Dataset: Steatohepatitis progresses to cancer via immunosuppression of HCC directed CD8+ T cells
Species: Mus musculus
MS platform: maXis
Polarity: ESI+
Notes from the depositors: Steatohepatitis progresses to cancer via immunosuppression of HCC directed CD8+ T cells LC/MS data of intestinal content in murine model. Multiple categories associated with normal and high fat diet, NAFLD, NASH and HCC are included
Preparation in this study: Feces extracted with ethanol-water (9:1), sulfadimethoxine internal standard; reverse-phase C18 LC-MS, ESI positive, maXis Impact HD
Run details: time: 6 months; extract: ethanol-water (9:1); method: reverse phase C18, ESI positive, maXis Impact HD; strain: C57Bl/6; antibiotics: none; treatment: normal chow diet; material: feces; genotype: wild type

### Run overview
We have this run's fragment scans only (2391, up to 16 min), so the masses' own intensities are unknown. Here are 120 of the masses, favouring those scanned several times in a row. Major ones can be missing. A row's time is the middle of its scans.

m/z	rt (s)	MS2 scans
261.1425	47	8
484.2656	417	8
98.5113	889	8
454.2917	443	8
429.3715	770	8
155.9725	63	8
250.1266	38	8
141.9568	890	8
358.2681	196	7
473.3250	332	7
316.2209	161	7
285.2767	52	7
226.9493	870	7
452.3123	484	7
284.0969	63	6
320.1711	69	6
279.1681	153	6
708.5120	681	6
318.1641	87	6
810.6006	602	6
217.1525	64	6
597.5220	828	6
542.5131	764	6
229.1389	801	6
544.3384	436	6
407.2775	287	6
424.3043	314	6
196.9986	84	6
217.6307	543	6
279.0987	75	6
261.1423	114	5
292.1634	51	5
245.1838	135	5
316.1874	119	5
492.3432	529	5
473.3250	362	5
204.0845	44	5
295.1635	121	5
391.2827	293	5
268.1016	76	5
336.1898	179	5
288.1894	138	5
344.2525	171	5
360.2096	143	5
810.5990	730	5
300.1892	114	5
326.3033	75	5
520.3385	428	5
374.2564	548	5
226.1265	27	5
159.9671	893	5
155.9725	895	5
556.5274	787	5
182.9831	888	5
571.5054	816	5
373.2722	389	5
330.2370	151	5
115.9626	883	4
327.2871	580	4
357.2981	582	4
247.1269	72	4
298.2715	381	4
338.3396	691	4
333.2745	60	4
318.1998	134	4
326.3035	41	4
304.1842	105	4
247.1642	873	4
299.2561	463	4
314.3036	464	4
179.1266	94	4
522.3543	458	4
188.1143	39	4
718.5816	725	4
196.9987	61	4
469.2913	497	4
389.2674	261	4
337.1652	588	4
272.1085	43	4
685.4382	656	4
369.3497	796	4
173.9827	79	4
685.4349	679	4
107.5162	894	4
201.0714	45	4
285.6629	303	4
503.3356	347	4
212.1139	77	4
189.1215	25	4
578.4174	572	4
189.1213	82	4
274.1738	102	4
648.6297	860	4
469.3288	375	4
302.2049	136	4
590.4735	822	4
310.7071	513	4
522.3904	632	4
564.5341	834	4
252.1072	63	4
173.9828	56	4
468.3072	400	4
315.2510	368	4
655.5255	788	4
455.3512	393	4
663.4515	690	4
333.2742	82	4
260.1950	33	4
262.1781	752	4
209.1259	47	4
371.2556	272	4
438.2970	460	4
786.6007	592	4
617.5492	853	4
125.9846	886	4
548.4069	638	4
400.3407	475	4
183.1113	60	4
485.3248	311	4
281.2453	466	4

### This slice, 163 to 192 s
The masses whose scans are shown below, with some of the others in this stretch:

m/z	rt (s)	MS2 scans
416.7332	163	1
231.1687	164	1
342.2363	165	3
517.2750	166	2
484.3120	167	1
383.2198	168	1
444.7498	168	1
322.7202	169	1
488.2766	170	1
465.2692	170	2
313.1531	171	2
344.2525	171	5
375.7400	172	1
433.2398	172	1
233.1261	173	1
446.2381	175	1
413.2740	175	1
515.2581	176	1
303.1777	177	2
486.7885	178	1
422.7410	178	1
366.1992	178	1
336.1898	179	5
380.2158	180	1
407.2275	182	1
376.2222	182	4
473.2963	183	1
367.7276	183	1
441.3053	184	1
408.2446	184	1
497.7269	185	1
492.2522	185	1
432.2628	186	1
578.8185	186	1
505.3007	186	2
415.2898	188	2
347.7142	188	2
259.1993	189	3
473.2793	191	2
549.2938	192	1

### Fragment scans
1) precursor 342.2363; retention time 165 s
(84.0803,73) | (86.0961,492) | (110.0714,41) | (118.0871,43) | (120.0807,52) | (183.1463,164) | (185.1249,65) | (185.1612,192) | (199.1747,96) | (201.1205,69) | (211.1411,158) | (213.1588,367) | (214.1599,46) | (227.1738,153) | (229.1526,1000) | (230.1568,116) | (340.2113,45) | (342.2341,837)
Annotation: Tentatively diprotin A, CCC(C)C(N)C(=O)N1CCCC1C(=O)NC(C(=O)O)C(C)CC or a related isomer (C17H31N3O4, [M+H]+).
Peak assignments:
  m/z 84.0803 C5H10N+
  m/z 86.0961 C5H12N+
  m/z 110.0714 C5H8N3+
  m/z 118.0871 C5H12NO2+
  m/z 120.0807 C8H10N+
  m/z 183.1463 C10H19N2O+
  m/z 185.1249 C9H17N2O2+
  m/z 185.1612 C10H21N2O+
  m/z 201.1205 C9H17N2O3+
  m/z 211.1411 C11H19N2O2+
  m/z 213.1588 C11H21N2O2+
  m/z 227.1738 C12H23N2O2+
  m/z 229.1526 C11H21N2O3+
  m/z 342.2341 C17H32N3O4+ (precursor)
Chance of each structure for C17H31N3O4 [M+H]+:
  diprotin A, CCC(C)C(N)C(=O)N1CCCC1C(=O)NC(C(=O)O)C(C)CC 0.15
  other 0.85

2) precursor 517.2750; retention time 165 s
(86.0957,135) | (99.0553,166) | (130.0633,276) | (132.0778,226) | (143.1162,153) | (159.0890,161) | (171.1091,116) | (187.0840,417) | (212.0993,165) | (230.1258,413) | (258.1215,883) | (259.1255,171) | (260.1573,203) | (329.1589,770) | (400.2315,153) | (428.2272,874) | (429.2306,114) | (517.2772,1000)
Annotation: Likely formula C25H36N6O6 ([M+H]+, ion C25H37N6O6+).
Peak assignments:
  m/z 86.0957 C5H12N+
  m/z 99.0553 C4H7N2O+
  m/z 130.0633 C9H8N+
  m/z 143.1162 C7H15N2O+
  m/z 159.0890 C10H11N2+
  m/z 187.0840 C11H11N2O+
  m/z 230.1258 C13H16N3O+
  m/z 258.1215 C14H16N3O2+
  m/z 260.1573 C11H22N3O4+
  m/z 400.2315 C21H30N5O3+
  m/z 428.2272 C22H30N5O4+ loss of C3H7NO2
  m/z 517.2772 C25H37N6O6+ (precursor)
Chance of each structure for C25H36N6O6 [M+H]+:
  CC(N)C(=O)NC(Cc1c[nH]c2ccccc12)C(=O)NC(C)C(=O)NC(C(=O)NC(C)C(=O)O)C(C)C (in silico) 0.10
  other 0.90

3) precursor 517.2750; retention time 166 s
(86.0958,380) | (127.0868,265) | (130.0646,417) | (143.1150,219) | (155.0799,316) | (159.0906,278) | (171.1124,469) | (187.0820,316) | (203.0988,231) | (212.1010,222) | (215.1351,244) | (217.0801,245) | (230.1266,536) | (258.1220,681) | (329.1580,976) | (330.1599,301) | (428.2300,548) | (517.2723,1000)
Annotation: Likely formula C25H36N6O6 ([M+H]+, ion C25H37N6O6+). A better scan would help confirm this.
Peak assignments:
  m/z 86.0958 C5H12N+
  m/z 127.0868 C6H11N2O+
  m/z 130.0646 C9H8N+
  m/z 155.0799 C7H11N2O2+
  m/z 159.0906 C10H11N2+
  m/z 171.1124 C8H15N2O2+
  m/z 187.0820 C6H11N4O3+
  m/z 212.1010 C9H14N3O3+
  m/z 230.1266 C13H16N3O+
  m/z 258.1220 C14H16N3O2+
  m/z 517.2723 C25H37N6O6+ (precursor)

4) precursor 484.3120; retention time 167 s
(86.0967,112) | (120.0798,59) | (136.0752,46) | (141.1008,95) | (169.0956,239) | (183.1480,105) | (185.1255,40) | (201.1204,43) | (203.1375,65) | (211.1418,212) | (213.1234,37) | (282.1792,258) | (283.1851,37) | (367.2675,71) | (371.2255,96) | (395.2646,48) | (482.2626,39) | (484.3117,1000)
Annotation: Likely formula C23H41N5O6 ([M+H]+, ion C23H42N5O6+). Class: Polypeptides.
Peak assignments:
  m/z 86.0967 C5H12N+
  m/z 120.0798 C8H10N+
  m/z 136.0752 C8H10NO+
  m/z 141.1008 C7H13N2O+
  m/z 169.0956 C8H13N2O2+
  m/z 183.1480 C10H19N2O+
  m/z 203.1375 C9H19N2O3+
  m/z 211.1418 C11H19N2O2+
  m/z 282.1792 C14H24N3O3+
  m/z 367.2675 C19H35N4O3+
  m/z 371.2255 C17H31N4O5+
  m/z 395.2646 C20H35N4O4+ loss of C3H7NO2
  m/z 484.3117 C23H42N5O6+ (precursor)

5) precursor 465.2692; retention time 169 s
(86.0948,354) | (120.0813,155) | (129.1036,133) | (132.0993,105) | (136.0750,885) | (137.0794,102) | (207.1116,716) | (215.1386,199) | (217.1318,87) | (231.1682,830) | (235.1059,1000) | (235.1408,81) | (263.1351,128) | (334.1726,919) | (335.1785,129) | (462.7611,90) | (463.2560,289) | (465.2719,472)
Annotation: Likely formula C23H36N4O6 ([M+H]+, ion C23H37N4O6+).
Peak assignments:
  m/z 86.0948 C5H12N+
  m/z 120.0813 C8H10N+
  m/z 136.0750 C8H10NO+
  m/z 207.1116 C11H15N2O2+
  m/z 215.1386 C10H19N2O3+
  m/z 217.1318 C13H17N2O+
  m/z 231.1682 C11H23N2O3+
  m/z 235.1059 C12H15N2O3+
  m/z 334.1726 C17H24N3O4+
  m/z 465.2719 C23H37N4O6+ (precursor)

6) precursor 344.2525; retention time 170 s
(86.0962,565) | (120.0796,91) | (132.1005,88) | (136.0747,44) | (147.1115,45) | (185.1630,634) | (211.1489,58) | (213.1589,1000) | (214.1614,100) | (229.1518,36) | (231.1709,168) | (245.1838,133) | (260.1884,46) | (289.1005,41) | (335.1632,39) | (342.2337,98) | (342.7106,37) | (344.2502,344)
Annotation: Tentatively Ile-Val-Leu, CCC(C)C(N)C(=O)NC(C(=O)NC(CC(C)C)C(=O)O)C(C)C or a related isomer (C17H33N3O4, [M+H]+). Class: Polypeptides.
Peak assignments:
  m/z 86.0962 C5H12N+
  m/z 120.0796 C8H10N+
  m/z 132.1005 C6H14NO2+
  m/z 136.0747 C8H10NO+
  m/z 147.1115 C6H15N2O2+
  m/z 185.1630 C10H21N2O+
  m/z 211.1489 C16H19+
  m/z 213.1589 C11H21N2O2+
  m/z 245.1838 C12H25N2O3+ loss of C5H9NO
  m/z 344.2502 C17H34N3O4+ (precursor)

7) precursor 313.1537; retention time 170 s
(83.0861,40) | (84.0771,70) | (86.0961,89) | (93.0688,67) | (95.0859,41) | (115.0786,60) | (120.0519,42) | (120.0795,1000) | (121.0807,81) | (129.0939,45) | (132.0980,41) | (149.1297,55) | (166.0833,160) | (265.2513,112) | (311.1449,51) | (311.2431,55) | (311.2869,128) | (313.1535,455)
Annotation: Tentatively Phe-Phe, NC(Cc1ccccc1)C(=O)NC(Cc1ccccc1)C(=O)O or a related isomer (C18H20N2O3, [M+H]+). Class: Carboxylic acids and derivatives.
Peak assignments:
  m/z 83.0861 C6H11+
  m/z 86.0961 C5H12N+
  m/z 93.0688 C7H9+
  m/z 95.0859 C7H11+
  m/z 120.0795 C8H10N+
  m/z 149.1297 C11H17+
  m/z 166.0833 C9H12NO2+
  m/z 313.1535 C18H21N2O3+ (precursor)

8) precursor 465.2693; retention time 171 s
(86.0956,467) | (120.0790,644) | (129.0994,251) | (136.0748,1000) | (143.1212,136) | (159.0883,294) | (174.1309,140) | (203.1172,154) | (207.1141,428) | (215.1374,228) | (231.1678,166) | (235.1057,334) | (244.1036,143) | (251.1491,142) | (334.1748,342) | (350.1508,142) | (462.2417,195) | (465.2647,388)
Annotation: Tentative composition C23H37N4O6+.
Peak assignments:
  m/z 86.0956 C5H12N+
  m/z 120.0790 C8H10N+
  m/z 129.0994 C6H13N2O+
  m/z 136.0748 C8H10NO+
  m/z 203.1172 C12H15N2O+
  m/z 207.1141 C16H15+
  m/z 215.1374 C10H19N2O3+
  m/z 231.1678 C11H23N2O3+
  m/z 235.1057 C12H15N2O3+
  m/z 465.2647 C23H37N4O6+ (precursor)

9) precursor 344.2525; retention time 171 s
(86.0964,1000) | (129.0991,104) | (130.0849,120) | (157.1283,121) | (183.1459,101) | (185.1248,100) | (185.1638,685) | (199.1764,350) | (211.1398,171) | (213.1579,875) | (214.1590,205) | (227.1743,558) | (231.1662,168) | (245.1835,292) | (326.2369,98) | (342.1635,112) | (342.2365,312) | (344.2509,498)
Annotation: Likely formula C17H33N3O4 ([M+H]+, ion C17H34N3O4+).
Peak assignments:
  m/z 86.0964 C5H12N+
  m/z 130.0849 C6H12NO2+
  m/z 183.1459 C10H19N2O+
  m/z 185.1248 C9H17N2O2+
  m/z 185.1638 C10H21N2O+
  m/z 213.1579 C11H21N2O2+
  m/z 227.1743 C12H23N2O2+
  m/z 231.1662 C11H23N2O3+
  m/z 245.1835 C12H25N2O3+ loss of C5H9NO
  m/z 344.2509 C17H34N3O4+ (precursor)

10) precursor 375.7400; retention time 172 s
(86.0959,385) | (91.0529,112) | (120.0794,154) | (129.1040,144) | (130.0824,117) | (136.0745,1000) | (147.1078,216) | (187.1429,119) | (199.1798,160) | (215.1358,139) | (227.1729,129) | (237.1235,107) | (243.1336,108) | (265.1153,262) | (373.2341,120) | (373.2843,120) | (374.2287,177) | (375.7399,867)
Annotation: Small ions: 86.0959 C5H12N+. Often a marker: 86.0959 (leucine or isoleucine immonium); isomers are possible.

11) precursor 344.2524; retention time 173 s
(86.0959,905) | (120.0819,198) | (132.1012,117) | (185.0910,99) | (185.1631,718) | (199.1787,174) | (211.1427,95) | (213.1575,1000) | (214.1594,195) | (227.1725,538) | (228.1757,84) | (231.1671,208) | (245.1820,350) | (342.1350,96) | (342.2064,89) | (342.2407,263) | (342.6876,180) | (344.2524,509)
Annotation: Likely formula C17H33N3O4 ([M+H]+, ion C17H34N3O4+). Class: Polypeptides.
Peak assignments:
  m/z 86.0959 C5H12N+
  m/z 132.1012 C6H14NO2+
  m/z 185.0910 C8H13N2O3+
  m/z 185.1631 C10H21N2O+
  m/z 199.1787 C11H23N2O+
  m/z 211.1427 C11H19N2O2+
  m/z 213.1575 C11H21N2O2+
  m/z 227.1725 C12H23N2O2+
  m/z 231.1671 C11H23N2O3+
  m/z 245.1820 C12H25N2O3+ loss of C5H9NO
  m/z 344.2524 C17H34N3O4+ (precursor)

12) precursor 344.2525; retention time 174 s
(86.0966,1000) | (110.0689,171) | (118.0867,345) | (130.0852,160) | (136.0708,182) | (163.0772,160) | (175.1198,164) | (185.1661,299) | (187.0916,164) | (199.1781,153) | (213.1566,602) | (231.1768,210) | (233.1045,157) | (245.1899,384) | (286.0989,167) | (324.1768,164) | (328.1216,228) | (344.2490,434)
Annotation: The ion is C17H34N3O4+. A better scan would help confirm this.

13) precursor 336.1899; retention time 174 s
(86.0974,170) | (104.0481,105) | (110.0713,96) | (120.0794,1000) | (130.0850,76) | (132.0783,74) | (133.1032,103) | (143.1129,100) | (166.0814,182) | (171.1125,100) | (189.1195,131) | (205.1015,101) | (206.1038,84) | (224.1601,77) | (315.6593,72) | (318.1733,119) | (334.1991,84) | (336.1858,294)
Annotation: Tentative composition C17H26N3O4+.
Peak assignments:
  m/z 86.0974 C5H12N+
  m/z 104.0481 C7H6N+
  m/z 110.0713 C5H8N3+
  m/z 120.0794 C8H10N+
  m/z 130.0850 C6H12NO2+
  m/z 132.0783 C9H10N+
  m/z 166.0814 C4H12N3O4+
  m/z 171.1125 C8H15N2O2+
  m/z 205.1015 C16H13+
  m/z 336.1858 C17H26N3O4+ (precursor)
Chance of each structure for C17H25N3O4 [M+H]+:
  Gly-Leu-Phe, CC(C)CC(NC(=O)CN)C(=O)NC(Cc1ccccc1)C(=O)O 0.21
  Leu-Gly-Phe, CC(C)CC(N)C(=O)NCC(=O)NC(Cc1ccccc1)C(=O)O 0.13
  Phe-Gly-Leu, CC(C)CC(NC(=O)CNC(=O)C(N)Cc1ccccc1)C(=O)O 0.09
  Ile-Gly-Phe, CCC(C)C(N)C(=O)NCC(=O)NC(Cc1ccccc1)C(=O)O 0.03
  other 0.54

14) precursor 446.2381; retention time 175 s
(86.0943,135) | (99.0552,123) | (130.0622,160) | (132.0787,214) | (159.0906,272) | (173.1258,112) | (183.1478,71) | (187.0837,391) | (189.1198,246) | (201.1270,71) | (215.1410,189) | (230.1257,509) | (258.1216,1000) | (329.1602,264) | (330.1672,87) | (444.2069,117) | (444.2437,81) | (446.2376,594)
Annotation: Tentative composition C22H32N5O5+.
Peak assignments:
  m/z 86.0943 C5H12N+
  m/z 99.0552 C4H7N2O+
  m/z 132.0787 C9H10N+
  m/z 159.0906 C10H11N2+
  m/z 183.1478 C10H19N2O+
  m/z 201.1270 C14H17O+
  m/z 215.1410 C15H19O+
  m/z 258.1216 C14H16N3O2+
  m/z 329.1602 C17H21N4O3+
  m/z 446.2376 C22H32N5O5+ (precursor)

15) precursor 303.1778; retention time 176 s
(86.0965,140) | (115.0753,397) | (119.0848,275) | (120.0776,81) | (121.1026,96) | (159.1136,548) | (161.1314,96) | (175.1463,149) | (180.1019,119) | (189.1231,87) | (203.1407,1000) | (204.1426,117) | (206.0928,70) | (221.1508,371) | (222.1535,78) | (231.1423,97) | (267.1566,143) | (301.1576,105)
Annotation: Mass differences fit 2 H2O to 267.1566. Small ions: 86.0965 C5H12N+.

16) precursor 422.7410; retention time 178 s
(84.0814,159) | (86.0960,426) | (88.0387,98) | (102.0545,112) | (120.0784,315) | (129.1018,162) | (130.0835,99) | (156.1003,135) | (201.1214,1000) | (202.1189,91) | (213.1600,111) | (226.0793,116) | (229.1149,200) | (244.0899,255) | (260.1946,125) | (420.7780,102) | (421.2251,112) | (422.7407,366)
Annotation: Small ions: 102.0545 C4H8NO2+, 88.0387 C3H6NO2+, 86.0960 C5H12N+, 84.0814 C5H10N+. Often a marker: 86.0960 (leucine or isoleucine immonium), 84.0814 (lysine or pipecolate immonium); isomers are possible.

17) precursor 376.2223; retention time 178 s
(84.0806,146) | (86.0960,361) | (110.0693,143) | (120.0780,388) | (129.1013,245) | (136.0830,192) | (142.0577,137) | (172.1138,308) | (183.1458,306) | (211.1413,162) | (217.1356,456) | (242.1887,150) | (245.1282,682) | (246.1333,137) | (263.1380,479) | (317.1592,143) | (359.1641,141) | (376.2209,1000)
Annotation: Likely formula C20H29N3O4 ([M+H]+, ion C20H30N3O4+). A better scan would help confirm this.
Peak assignments:
  m/z 84.0806 C5H10N+
  m/z 86.0960 C5H12N+
  m/z 110.0693 C5H8N3+
  m/z 129.1013 C6H13N2O+
  m/z 183.1458 C10H19N2O+
  m/z 211.1413 C11H19N2O2+
  m/z 242.1887 C17H24N+
  m/z 376.2209 C20H30N3O4+ (precursor)
Chance of each structure for C20H29N3O4 [M+H]+:
  Phe-Pro-Ile, CCC(C)C(NC(=O)C1CCCN1C(=O)C(N)Cc1ccccc1)C(=O)O 0.15
  Leu-Phe-Pro, CC(C)CC(N)C(=O)NC(Cc1ccccc1)C(=O)N1CCCC1C(=O)O 0.07
  Ile-Phe-Pro, CCC(C)C(N)C(=O)NC(Cc1ccccc1)C(=O)N1CCCC1C(=O)O 0.04
  other 0.74

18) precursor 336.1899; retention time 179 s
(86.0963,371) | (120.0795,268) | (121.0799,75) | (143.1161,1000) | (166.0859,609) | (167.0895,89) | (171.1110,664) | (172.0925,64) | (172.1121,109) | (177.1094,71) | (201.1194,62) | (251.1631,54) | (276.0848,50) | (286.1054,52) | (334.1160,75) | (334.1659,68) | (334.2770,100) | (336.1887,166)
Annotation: Likely formula C17H25N3O4 ([M+H]+, ion C17H26N3O4+).
Peak assignments:
  m/z 86.0963 C5H12N+
  m/z 120.0795 C8H10N+
  m/z 143.1161 C7H15N2O+
  m/z 166.0859 C9H12NO2+
  m/z 171.1110 C8H15N2O2+
  m/z 201.1194 C9H17N2O3+
  m/z 251.1631 C15H23O3+ loss of C2H3N3O
  m/z 336.1887 C17H26N3O4+ (precursor)
Chance of each structure for C17H25N3O4 [M+H]+:
  Gly-Leu-Phe, CC(C)CC(NC(=O)CN)C(=O)NC(Cc1ccccc1)C(=O)O 0.30
  Gly-Ile-Phe, CCC(C)C(NC(=O)CN)C(=O)NC(Cc1ccccc1)C(=O)O 0.07
  other 0.63

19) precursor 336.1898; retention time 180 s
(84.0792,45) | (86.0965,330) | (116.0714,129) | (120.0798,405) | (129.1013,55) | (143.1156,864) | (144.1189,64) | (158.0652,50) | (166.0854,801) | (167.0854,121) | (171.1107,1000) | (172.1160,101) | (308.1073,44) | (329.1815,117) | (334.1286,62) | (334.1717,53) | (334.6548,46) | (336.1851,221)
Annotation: Likely formula C17H25N3O4 ([M+H]+, ion C17H26N3O4+).
Peak assignments:
  m/z 84.0792 C5H10N+
  m/z 86.0965 C5H12N+
  m/z 116.0714 C5H10NO2+
  m/z 120.0798 C8H10N+
  m/z 129.1013 C6H13N2O+
  m/z 143.1156 C7H15N2O+
  m/z 166.0854 C9H12NO2+
  m/z 167.0854 C13H11+
  m/z 171.1107 C8H15N2O2+
  m/z 336.1851 C17H26N3O4+ (precursor)
Chance of each structure for C17H25N3O4 [M+H]+:
  Gly-Leu-Phe, CC(C)CC(NC(=O)CN)C(=O)NC(Cc1ccccc1)C(=O)O 0.20
  Leu-Gly-Phe, CC(C)CC(N)C(=O)NCC(=O)NC(Cc1ccccc1)C(=O)O 0.05
  Val-Ala-Phe, CC(NC(=O)C(N)C(C)C)C(=O)NC(Cc1ccccc1)C(=O)O 0.04
  other 0.71

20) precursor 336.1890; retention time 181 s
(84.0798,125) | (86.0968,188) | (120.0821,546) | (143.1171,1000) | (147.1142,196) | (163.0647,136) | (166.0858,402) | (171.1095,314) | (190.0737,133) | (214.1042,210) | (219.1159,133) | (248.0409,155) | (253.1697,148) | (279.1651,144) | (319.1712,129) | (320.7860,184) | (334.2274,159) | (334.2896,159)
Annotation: Tentative composition C17H26N3O4+.
Peak assignments:
  m/z 84.0798 C5H10N+
  m/z 86.0968 C5H12N+
  m/z 143.1171 C7H15N2O+
  m/z 147.1142 C11H15+
  m/z 166.0858 C9H12NO2+
  m/z 171.1095 C8H15N2O2+
  m/z 214.1042 C10H16NO4+
  m/z 279.1651 C15H23N2O3+ loss of C2H3NO
Chance of each structure for C17H25N3O4 [M+H]+:
  Gly-Leu-Phe, CC(C)CC(NC(=O)CN)C(=O)NC(Cc1ccccc1)C(=O)O 0.31
  Leu-Gly-Phe, CC(C)CC(N)C(=O)NCC(=O)NC(Cc1ccccc1)C(=O)O 0.07
  Gly-Ile-Phe, CCC(C)C(NC(=O)CN)C(=O)NC(Cc1ccccc1)C(=O)O 0.04
  other 0.58

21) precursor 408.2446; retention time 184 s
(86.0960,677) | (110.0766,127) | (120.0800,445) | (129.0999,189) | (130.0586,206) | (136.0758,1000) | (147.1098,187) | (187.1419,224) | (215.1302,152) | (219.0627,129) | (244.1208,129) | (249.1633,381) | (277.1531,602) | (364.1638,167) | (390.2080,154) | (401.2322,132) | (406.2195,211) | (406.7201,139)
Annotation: Small ions: 147.1098 C6H15N2O2+, 86.0960 C5H12N+. Often a marker: 86.0960 (leucine or isoleucine immonium); isomers are possible.

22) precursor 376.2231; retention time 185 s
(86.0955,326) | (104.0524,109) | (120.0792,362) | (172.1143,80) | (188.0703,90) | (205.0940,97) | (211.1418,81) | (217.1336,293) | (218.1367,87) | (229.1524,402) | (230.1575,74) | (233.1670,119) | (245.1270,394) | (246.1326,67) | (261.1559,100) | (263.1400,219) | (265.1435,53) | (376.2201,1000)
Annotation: Likely formula C20H29N3O4 ([M+H]+, ion C20H30N3O4+). A better scan would help confirm this.
Peak assignments:
  m/z 86.0955 C5H12N+
  m/z 120.0792 C8H10N+
  m/z 188.0703 C11H10NO2+
  m/z 205.0940 C11H13N2O2+
  m/z 211.1418 C11H19N2O2+
  m/z 217.1336 C13H17N2O+
  m/z 229.1524 C11H21N2O3+
  m/z 245.1270 C14H17N2O2+
  m/z 261.1559 C15H21N2O2+
  m/z 376.2201 C20H30N3O4+ (precursor)
Chance of each structure for C20H29N3O4 [M+H]+:
  Ile-Phe-Pro, CCC(C)C(N)C(=O)NC(Cc1ccccc1)C(=O)N1CCCC1C(=O)O 0.10
  Leu-Phe-Pro, CC(C)CC(N)C(=O)NC(Cc1ccccc1)C(=O)N1CCCC1C(=O)O 0.10
  Phe-Leu-Pro, CC(C)CC(NC(=O)C(N)Cc1ccccc1)C(=O)N1CCCC1C(=O)O 0.07
  Phe-Ile-Pro, CCC(C)C(NC(=O)C(N)Cc1ccccc1)C(=O)N1CCCC1C(=O)O 0.06
  Phe-Pro-Ile, CCC(C)C(NC(=O)C1CCCN1C(=O)C(N)Cc1ccccc1)C(=O)O 0.05
  other 0.62

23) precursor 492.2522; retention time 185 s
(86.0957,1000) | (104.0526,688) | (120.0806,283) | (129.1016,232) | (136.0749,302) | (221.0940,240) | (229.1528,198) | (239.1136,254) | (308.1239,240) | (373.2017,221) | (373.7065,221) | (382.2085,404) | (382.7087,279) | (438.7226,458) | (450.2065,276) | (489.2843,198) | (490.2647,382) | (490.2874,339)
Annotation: Mass differences fit C3H6 to 450.2065. Small ions: 86.0957 C5H12N+. Often a marker: 86.0957 (leucine or isoleucine immonium); isomers are possible.

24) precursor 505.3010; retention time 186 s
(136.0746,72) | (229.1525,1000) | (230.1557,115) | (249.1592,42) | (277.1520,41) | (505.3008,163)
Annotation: Tentatively CCC(C)C(NC(=O)C1CCCN1C(=O)C(NC(=O)C(N)Cc1ccc(O)cc1)C(C)CC)C(=O)O or a related isomer (C26H40N4O6, [M+H]+).
Peak assignments:
  m/z 136.0746 C8H10NO+
  m/z 229.1525 C11H21N2O3+
  m/z 277.1520 C15H21N2O3+
  m/z 505.3008 C26H41N4O6+ (precursor)
Chance of each structure for C26H40N4O6 [M+H]+:
  CCC(C)C(NC(=O)C1CCCN1C(=O)C(NC(=O)C(N)Cc1ccc(O)cc1)C(C)CC)C(=O)O 0.38
  CCC(C)C(NC(=O)C1CCCN1C(=O)C(CC(C)C)NC(=O)C(N)Cc1ccc(O)cc1)C(=O)O (in silico) 0.03
  CCC(C)C(NC(=O)C(N)Cc1ccc(O)cc1)C(=O)N1CCCC1C(=O)NC(CC(C)C)C(=O)O (in silico) 0.03
  other 0.56

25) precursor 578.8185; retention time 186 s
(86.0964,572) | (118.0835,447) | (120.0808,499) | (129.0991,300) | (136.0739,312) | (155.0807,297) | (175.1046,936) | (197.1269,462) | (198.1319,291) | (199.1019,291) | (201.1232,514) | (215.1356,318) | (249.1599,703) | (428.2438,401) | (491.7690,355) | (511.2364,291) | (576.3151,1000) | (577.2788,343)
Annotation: Small ions: 118.0835 C5H12NO2+, 86.0964 C5H12N+. Often a marker: 86.0964 (leucine or isoleucine immonium); isomers are possible.

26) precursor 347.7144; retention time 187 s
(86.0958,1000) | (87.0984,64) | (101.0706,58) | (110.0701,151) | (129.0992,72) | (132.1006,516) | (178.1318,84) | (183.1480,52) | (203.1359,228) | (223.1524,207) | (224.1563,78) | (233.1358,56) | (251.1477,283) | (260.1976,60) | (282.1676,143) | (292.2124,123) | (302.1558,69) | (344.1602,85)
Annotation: Small ions: 101.0706 C4H9N2O+, 86.0958 C5H12N+. Often a marker: 86.0958 (leucine or isoleucine immonium); isomers are possible.

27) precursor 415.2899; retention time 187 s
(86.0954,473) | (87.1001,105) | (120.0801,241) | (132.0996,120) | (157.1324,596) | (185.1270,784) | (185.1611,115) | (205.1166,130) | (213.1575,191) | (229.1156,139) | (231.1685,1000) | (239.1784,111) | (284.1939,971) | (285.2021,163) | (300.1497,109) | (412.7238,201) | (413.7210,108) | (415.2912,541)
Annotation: Likely formula C20H38N4O5 ([M+H]+, ion C20H39N4O5+). Class: Polypeptides.
Peak assignments:
  m/z 86.0954 C5H12N+
  m/z 120.0801 C8H10N+
  m/z 157.1324 C8H17N2O+
  m/z 185.1270 C9H17N2O2+
  m/z 205.1166 C8H17N2O4+
  m/z 213.1575 C11H21N2O2+
  m/z 229.1156 C10H17N2O4+
  m/z 231.1685 C11H23N2O3+
  m/z 239.1784 C18H23+
  m/z 284.1939 C14H26N3O3+
  m/z 300.1497 C13H22N3O5+
  m/z 415.2912 C20H39N4O5+ (precursor)

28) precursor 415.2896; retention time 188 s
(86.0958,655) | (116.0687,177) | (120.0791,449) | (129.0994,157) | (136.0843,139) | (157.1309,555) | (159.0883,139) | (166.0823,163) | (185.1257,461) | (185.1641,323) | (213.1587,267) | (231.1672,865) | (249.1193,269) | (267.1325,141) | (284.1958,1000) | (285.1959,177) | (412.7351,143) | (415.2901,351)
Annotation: Likely formula C20H38N4O5 ([M+H]+, ion C20H39N4O5+).
Peak assignments:
  m/z 86.0958 C5H12N+
  m/z 116.0687 C5H10NO2+
  m/z 120.0791 C8H10N+
  m/z 129.0994 C6H13N2O+
  m/z 136.0843 C7H10N3+
  m/z 157.1309 C8H17N2O+
  m/z 185.1257 C9H17N2O2+
  m/z 185.1641 C10H21N2O+
  m/z 213.1587 C11H21N2O2+
  m/z 231.1672 C11H23N2O3+
  m/z 249.1193 C8H17N4O5+
  m/z 285.1959 C18H25N2O+
  m/z 415.2901 C20H39N4O5+ (precursor)

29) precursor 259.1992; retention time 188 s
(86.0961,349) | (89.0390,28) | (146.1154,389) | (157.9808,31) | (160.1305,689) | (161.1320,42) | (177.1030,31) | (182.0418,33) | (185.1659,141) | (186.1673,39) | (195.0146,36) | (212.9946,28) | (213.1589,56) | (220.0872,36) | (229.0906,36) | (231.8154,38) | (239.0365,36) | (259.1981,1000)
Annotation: Likely formula C13H26N2O3 ([M+H]+, ion C13H27N2O3+). Class: Carboxylic acids and derivatives.
Peak assignments:
  m/z 86.0961 C5H12N+
  m/z 89.0390 C7H5+
  m/z 146.1154 C7H16NO2+
  m/z 160.1305 C8H18NO2+ loss of C5H9NO
  m/z 213.1589 C11H21N2O2+ loss of C2H6O
  m/z 259.1981 C13H27N2O3+ (precursor)

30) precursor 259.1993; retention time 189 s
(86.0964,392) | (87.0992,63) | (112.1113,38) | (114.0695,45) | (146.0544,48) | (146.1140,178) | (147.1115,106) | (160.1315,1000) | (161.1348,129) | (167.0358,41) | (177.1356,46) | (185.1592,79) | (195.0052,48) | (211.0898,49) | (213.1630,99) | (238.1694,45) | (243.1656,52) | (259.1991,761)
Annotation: Likely formula C13H26N2O3 ([M+H]+, ion C13H27N2O3+). A better scan would help confirm this.
Peak assignments:
  m/z 86.0964 C5H12N+
  m/z 147.1115 C6H15N2O2+
  m/z 160.1315 C8H18NO2+ loss of C5H9NO
  m/z 177.1356 C11H17N2+
  m/z 243.1656 C12H23N2O3+ loss of CH4
  m/z 259.1991 C13H27N2O3+ (precursor)
Chance of each structure for C13H26N2O3 [M+H]+:
  Leu-leu-ome, COC(=O)C(CC(C)C)NC(=O)C(N)CC(C)C 0.14
  CCC(C)C(NC(=O)C(N)CC(C)C)C(=O)OC (in silico) 0.04
  methyl 2-(3-isopentylureido)-3-methylpentanoate, CCC(C)C(NC(=O)NCCC(C)C)C(=O)OC 0.03
  other 0.79

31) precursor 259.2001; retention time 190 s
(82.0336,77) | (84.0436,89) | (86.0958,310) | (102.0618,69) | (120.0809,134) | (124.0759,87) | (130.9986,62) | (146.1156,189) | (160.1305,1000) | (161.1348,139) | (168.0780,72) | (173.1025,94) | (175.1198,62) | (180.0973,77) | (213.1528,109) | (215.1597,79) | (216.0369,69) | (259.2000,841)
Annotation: Likely formula C13H26N2O3 ([M+H]+, ion C13H27N2O3+). Class: Carboxylic acids and derivatives.
Peak assignments:
  m/z 84.0436 C4H6NO+
  m/z 86.0958 C5H12N+
  m/z 120.0809 C8H10N+
  m/z 124.0759 C7H10NO+
  m/z 146.1156 C7H16NO2+
  m/z 160.1305 C8H18NO2+ loss of C5H9NO
  m/z 175.1198 C11H15N2+
  m/z 259.2000 C13H27N2O3+ (precursor)

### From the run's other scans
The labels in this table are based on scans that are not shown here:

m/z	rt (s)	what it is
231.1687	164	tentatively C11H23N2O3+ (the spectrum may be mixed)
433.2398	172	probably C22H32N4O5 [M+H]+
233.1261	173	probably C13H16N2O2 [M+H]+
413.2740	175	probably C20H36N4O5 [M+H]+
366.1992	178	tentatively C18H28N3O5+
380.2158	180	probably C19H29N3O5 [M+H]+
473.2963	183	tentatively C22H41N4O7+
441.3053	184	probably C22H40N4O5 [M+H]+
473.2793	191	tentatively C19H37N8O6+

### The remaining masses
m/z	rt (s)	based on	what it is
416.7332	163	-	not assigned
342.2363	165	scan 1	tentatively diprotin A or an isomer, C17H31N3O4 [M+H]+
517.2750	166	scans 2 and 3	probably C25H36N6O6 [M+H]+
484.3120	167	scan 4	probably C23H41N5O6 [M+H]+
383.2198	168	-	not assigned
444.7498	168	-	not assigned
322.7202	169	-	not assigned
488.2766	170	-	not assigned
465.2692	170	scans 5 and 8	probably C23H36N4O6 [M+H]+
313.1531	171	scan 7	tentatively Phe-Phe or an isomer, C18H20N2O3 [M+H]+
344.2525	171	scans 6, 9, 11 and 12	tentatively Ile-Val-Leu or an isomer, C17H33N3O4 [M+H]+
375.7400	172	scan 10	not assigned
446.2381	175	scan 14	tentatively C22H32N5O5+
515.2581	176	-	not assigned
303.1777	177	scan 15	not assigned
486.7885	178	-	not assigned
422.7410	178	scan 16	not assigned
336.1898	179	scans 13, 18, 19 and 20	probably C17H25N3O4 [M+H]+
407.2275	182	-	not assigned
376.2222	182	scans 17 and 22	probably C20H29N3O4 [M+H]+
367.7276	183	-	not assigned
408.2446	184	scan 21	not assigned
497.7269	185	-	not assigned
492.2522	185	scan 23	not assigned
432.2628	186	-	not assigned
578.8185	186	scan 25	not assigned
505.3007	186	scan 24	tentatively CCC(C)C(NC(=O)C1CCCN1C(=O)C(NC(=O)C(N)Cc1ccc(O)cc1)C(C)CC)C(=O)O or an isomer, C26H40N4O6 [M+H]+
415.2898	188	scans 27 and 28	probably C20H38N4O5 [M+H]+
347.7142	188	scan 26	not assigned
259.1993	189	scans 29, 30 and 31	probably C13H26N2O3 [M+H]+
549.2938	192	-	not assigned